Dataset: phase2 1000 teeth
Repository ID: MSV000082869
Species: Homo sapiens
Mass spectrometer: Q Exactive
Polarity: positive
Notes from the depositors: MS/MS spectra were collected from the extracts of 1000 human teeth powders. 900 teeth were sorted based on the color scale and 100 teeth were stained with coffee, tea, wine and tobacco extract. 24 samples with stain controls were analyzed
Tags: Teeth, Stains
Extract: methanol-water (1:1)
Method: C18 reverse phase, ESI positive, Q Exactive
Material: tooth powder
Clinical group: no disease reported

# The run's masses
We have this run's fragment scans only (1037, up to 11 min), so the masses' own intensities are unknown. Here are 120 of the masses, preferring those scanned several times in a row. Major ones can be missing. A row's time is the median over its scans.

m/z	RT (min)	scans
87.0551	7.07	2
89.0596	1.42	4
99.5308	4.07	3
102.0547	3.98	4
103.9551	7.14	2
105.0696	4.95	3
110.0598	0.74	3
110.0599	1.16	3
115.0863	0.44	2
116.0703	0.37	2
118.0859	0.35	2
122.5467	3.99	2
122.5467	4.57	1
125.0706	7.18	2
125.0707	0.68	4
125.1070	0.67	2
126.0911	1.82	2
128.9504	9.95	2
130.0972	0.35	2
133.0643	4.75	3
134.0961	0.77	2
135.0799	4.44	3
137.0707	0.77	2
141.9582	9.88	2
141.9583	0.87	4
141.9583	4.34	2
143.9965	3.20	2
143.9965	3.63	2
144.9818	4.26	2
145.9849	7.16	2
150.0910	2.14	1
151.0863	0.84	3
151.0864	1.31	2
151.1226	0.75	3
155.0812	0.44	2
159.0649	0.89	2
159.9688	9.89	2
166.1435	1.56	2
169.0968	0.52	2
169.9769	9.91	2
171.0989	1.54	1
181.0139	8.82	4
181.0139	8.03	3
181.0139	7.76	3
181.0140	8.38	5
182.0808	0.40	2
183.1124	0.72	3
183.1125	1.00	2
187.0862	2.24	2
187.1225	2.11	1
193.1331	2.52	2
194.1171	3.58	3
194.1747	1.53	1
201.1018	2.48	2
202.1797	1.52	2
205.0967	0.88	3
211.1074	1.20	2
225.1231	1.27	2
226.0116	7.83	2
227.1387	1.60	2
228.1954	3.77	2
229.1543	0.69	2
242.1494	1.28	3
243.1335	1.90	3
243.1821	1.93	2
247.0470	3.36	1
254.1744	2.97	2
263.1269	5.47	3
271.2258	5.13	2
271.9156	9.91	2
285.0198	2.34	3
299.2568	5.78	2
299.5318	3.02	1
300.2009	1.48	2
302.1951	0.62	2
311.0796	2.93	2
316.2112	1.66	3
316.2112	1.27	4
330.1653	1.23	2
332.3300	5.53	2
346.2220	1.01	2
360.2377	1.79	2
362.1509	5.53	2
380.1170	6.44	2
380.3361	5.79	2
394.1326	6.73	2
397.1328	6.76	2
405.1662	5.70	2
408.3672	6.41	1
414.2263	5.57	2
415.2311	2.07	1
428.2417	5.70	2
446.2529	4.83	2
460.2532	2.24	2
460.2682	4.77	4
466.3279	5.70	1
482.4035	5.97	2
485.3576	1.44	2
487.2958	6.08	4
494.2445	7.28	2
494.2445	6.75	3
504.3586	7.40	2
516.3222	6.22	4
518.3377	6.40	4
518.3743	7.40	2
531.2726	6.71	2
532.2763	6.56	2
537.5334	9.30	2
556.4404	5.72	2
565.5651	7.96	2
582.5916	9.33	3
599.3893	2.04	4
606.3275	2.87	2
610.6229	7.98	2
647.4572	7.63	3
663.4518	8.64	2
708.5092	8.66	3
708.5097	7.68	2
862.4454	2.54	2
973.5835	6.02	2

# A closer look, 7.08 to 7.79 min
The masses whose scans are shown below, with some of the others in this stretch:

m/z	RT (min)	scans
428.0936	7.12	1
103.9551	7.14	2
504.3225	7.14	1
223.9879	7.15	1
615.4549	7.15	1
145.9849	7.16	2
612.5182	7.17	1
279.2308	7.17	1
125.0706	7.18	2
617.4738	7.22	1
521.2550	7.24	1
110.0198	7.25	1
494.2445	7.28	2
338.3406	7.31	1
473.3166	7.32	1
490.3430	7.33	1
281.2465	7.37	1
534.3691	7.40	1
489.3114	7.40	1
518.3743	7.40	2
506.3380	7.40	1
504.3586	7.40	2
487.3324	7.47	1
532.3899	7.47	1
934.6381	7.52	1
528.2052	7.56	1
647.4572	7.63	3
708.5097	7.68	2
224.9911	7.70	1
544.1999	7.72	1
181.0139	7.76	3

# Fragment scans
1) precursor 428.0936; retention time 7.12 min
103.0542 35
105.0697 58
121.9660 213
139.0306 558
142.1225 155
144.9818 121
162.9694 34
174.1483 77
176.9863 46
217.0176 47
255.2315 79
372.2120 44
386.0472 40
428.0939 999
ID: Small ions: 142.1225 C8H16NO+, 105.0697 C8H9+, 103.0542 C8H7+.

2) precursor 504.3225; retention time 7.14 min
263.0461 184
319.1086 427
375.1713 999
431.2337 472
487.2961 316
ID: Tentatively CC(C)(C)c1cc2c(c(C(C)(C)C)c1)OP(=O)(O)Oc1c(cc(C(C)(C)C)cc1C(C)(C)C)C2 (C29H43O4P, [M+NH4]+).
Assigned peaks: 263.0461: C13H12O4P+ | 319.1086: C17H20O4P+ loss of C12H27N | 375.1713: C21H28O4P+ loss of C8H19N | 431.2337: C25H36O4P+ loss of C4H11N | 487.2961: C29H44O4P+ loss of NH3
Candidates for C29H43O4P [M+NH4]+, with the chance of each: CC(C)(C)c1cc2c(c(C(C)(C)C)c1)OP(=O)(O)Oc1c(cc(C(C)(C)C)cc1C(C)(C)C)C2: 63% | not listed: 37%

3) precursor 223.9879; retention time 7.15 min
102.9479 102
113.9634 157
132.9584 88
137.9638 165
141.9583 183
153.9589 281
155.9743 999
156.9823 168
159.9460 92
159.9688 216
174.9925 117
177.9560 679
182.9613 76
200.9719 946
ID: Reads as inorganic or metal-containing ion.

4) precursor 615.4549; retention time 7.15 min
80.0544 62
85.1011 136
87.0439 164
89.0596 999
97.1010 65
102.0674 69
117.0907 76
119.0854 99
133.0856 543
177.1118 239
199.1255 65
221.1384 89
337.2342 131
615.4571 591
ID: Tentative composition C36H64NaO6+. This scan alone may not settle the call.
Assigned peaks: 85.1011: C6H13+ | 87.0439: C4H7O2+ | 97.1010: C7H13+ | 117.0907: C6H13O2+ | 119.0854: C9H11+ | 337.2342: C18H34NaO4+ | 615.4571: precursor

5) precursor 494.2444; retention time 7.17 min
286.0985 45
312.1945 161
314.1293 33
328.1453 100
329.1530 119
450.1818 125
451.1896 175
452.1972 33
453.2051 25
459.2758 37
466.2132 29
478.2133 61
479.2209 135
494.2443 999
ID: Neutral losses: C2H4 to 466.2132, C3H6 to 452.1972. Formula candidates: C30H37ClNO3+ 0.10.

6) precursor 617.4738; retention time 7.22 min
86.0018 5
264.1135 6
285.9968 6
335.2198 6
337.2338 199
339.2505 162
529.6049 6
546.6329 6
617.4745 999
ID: Tentative composition C36H66NaO6+.
Assigned peaks: 337.2338: C18H34NaO4+ | 339.2505: C18H36NaO4+ | 617.4745: precursor

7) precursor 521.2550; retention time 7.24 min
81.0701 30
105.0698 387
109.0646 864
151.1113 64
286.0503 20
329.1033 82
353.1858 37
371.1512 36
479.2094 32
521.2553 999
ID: Small ions: 151.1113 C10H15O+, 109.0646 C7H9O+, 105.0698 C8H9+.

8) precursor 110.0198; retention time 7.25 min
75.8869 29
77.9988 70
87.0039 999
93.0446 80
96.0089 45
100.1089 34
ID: Reads as inorganic or metal-containing ion. This scan alone may not settle the call.

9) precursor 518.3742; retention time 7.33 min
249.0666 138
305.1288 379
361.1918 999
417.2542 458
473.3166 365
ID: Neutral losses: C2H7N to 473.3166. Formula candidates: C31H53NO3P+ 0.22.

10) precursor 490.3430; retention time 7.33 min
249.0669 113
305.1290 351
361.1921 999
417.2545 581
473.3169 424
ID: Tentative composition C29H49NO3P+.
Assigned peaks: 249.0669: C13H14O3P+ | 305.1290: C17H22O3P+ loss of C12H27N | 361.1921: C21H30O3P+ loss of C8H19N | 417.2545: C25H38O3P+ loss of C4H11N | 473.3169: C29H46O3P+ loss of NH3

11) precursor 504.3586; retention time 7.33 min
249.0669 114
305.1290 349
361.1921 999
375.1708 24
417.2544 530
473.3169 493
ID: Tentative composition C30H51NO3P+. Another ion of the same compound would help confirm this.
Assigned peaks: 249.0669: C13H14O3P+ | 305.1290: C17H22O3P+ loss of C13H29N | 361.1921: C21H30O3P+ loss of C9H21N | 417.2544: C25H38O3P+ loss of C5H13N | 473.3169: C29H46O3P+ loss of CH5N

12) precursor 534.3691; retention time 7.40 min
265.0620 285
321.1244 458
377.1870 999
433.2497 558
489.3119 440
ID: Neutral losses: C2H7N to 489.3119. Formula candidates: C31H53NO4P+ 0.38.

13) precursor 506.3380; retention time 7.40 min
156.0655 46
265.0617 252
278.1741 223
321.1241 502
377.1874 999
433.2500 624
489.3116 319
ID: Tentatively bis(2,4-ditert-butylphenyl) methyl phosphate, COP(=O)(Oc1ccc(C(C)(C)C)cc1C(C)(C)C)Oc1ccc(C(C)(C)C)cc1C(C)(C)C (C29H45O4P, [M+NH4]+).
Assigned peaks: 265.0617: C13H14O4P+ | 321.1241: C17H22O4P+ loss of C12H27N | 377.1874: C21H30O4P+ loss of C8H19N | 433.2500: C25H38O4P+ loss of C4H11N | 489.3116: C29H46O4P+ loss of NH3
Candidates for C29H45O4P [M+NH4]+, with the chance of each: bis(2,4-ditert-butylphenyl) methyl phosphate, COP(=O)(Oc1ccc(C(C)(C)C)cc1C(C)(C)C)Oc1ccc(C(C)(C)C)cc1C(C)(C)C: 64% | not listed: 36%

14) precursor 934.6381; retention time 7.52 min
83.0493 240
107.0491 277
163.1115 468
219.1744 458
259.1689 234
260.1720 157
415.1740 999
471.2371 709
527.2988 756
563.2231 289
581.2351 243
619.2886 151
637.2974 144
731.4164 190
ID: Likely CC(C)(C)c1cc(CCC(=O)OCC(CO)(COC(=O)CCc2cc(C(C)(C)C)c(O)c(C(C)(C)C)c2)COC(=O)CCc2cc(C(C)(C)C)c(O)c(C(C)(C)C)c2)cc(C(C)(C)C)c1O (C56H84O10, [M+NH4]+).
Assigned peaks: 83.0493: C5H7O+ | 107.0491: C7H7O+ hydroxybenzyl | 163.1115: C11H15O+ | 219.1744: C15H23O+ (*Cc1cc(C(C)(C)C)c(O)c(C(C)(C)C)c1) | 259.1689: C17H23O2+ | 415.1740: C23H27O7+ | 471.2371: C27H35O7+ | 527.2988: C31H43O7+ | 581.2351: C32H37O10+ | 637.2974: C36H45O10+
Candidates for C56H84O10 [M+NH4]+, with the chance of each: CC(C)(C)c1cc(CCC(=O)OCC(CO)(COC(=O)CCc2cc(C(C)(C)C)c(O)c(C(C)(C)C)c2)COC(=O)CCc2cc(C(C)(C)C)c(O)c(C(C)(C)C)c2)cc(C(C)(C)C)c1O: 73% | not listed: 27%

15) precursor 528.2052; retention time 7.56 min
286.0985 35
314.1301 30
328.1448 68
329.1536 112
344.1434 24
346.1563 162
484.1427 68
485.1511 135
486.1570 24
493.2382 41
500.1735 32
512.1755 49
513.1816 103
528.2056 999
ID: Neutral losses: C2H4 to 500.1735.

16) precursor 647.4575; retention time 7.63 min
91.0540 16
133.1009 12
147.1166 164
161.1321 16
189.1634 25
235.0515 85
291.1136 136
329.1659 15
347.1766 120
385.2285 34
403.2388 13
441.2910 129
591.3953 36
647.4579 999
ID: Tentatively Irgafos 168, CC(C)(C)c1ccc(OP(Oc2ccc(C(C)(C)C)cc2C(C)(C)C)Oc2ccc(C(C)(C)C)cc2C(C)(C)C)c(C(C)(C)C)c1 (C42H63O3P, [M+H]+).
Assigned peaks: 91.0540: C7H7+ | 133.1009: C10H13+ | 147.1166: C11H15+ | 161.1321: C12H17+ | 189.1634: C14H21+ | 235.0515: C12H12O3P+ | 291.1136: C16H20O3P+ | 347.1766: C20H28O3P+ | 403.2388: C24H36O3P+ | 591.3953: C38H56O3P+ loss of C4H8 | 647.4579: precursor
Candidates for C42H63O3P [M+H]+, with the chance of each: Irgafos 168, CC(C)(C)c1ccc(OP(Oc2ccc(C(C)(C)C)cc2C(C)(C)C)Oc2ccc(C(C)(C)C)cc2C(C)(C)C)c(C(C)(C)C)c1: 62% | tris(3,5-ditert-butylphenyl) phosphite, CC(C)(C)c1cc(OP(Oc2cc(C(C)(C)C)cc(C(C)(C)C)c2)Oc2cc(C(C)(C)C)cc(C(C)(C)C)c2)cc(C(C)(C)C)c1: 4% | not listed: 34%

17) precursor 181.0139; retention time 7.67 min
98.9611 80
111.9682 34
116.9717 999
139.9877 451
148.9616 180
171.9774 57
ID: Reads as inorganic or metal-containing ion.

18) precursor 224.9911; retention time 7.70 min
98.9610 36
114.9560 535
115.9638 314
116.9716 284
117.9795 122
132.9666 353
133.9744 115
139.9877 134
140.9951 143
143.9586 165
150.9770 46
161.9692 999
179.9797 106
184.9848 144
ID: Reads as inorganic or metal-containing ion.

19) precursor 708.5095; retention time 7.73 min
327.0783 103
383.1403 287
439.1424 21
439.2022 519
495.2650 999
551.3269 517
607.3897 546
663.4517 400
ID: Neutral losses: C2H7N to 663.4517. Formula candidates: C44H71NO4P+ 0.16.

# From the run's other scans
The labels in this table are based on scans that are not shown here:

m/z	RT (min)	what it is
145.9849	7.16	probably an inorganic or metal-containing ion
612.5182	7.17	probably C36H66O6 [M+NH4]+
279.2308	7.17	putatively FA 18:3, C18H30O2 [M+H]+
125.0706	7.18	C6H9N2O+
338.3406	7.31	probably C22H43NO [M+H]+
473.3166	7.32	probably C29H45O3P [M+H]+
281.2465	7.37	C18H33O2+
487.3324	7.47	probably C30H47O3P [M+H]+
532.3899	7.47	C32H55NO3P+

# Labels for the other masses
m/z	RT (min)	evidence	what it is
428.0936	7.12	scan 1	not assigned
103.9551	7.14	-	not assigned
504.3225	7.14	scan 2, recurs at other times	tentatively CC(C)(C)c1cc2c(c(C(C)(C)C)c1)OP(=O)(O)Oc1c(cc(C(C)(C)C)cc1C(C)(C)C)C2, C29H43O4P [M+NH4]+, usually a lab contaminant (perhaps background, or a peak's tail)
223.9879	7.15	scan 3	probably an inorganic or metal-containing ion
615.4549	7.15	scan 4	tentatively C36H64NaO6+
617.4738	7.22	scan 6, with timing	probably [M+Na]+ of the molecule that gives 612.5182 (C36H66O6)
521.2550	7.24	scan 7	not assigned
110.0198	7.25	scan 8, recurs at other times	probably an inorganic or metal-containing ion (perhaps background, or a peak's tail)
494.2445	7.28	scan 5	not assigned
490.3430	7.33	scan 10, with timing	probably [M+NH4]+ of the molecule that gives 473.3166 (C29H45O3P)
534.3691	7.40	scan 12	not assigned
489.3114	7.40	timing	probably [M+H]+ of the molecule that gives 506.3380 (tentatively bis(2,4-ditert-butylphenyl) methyl phosphate), usually a lab contaminant
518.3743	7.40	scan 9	not assigned
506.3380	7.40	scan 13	tentatively bis(2,4-ditert-butylphenyl) methyl phosphate, C29H45O4P [M+NH4]+, usually a lab contaminant
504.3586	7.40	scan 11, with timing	probably [M+NH4]+ of the molecule that gives 487.3324 (C30H47O3P)
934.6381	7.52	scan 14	likely CC(C)(C)c1cc(CCC(=O)OCC(CO)(COC(=O)CCc2cc(C(C)(C)C)c(O)c(C(C)(C)C)c2)COC(=O)CCc2cc(C(C)(C)C)c(O)c(C(C)(C)C)c2)cc(C(C)(C)C)c1O, C56H84O10 [M+NH4]+, usually a lab contaminant
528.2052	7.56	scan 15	not assigned
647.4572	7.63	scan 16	tentatively Irgafos 168, C42H63O3P [M+H]+, usually a lab contaminant
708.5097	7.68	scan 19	not assigned
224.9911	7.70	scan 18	probably an inorganic or metal-containing ion
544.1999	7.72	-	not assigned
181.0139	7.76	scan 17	probably an inorganic or metal-containing ion

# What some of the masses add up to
- At 7.17 min, 2 masses probably come from one molecule, C36H66O6: 612.5182 [M+NH4]+ and 617.4738 [M+Na]+.
- At 7.32 min, 2 masses probably come from one molecule, C29H45O3P: 473.3166 [M+H]+ and 490.3430 [M+NH4]+.
- At 7.40 min, 2 masses probably come from one molecule, tentatively bis(2,4-ditert-butylphenyl) methyl phosphate (C29H45O4P), usually a lab contaminant: 506.3380 [M+NH4]+ and 489.3114 [M+H]+.
- At 7.47 min, 2 masses probably come from one molecule, C30H47O3P: 487.3324 [M+H]+ and 504.3586 [M+NH4]+.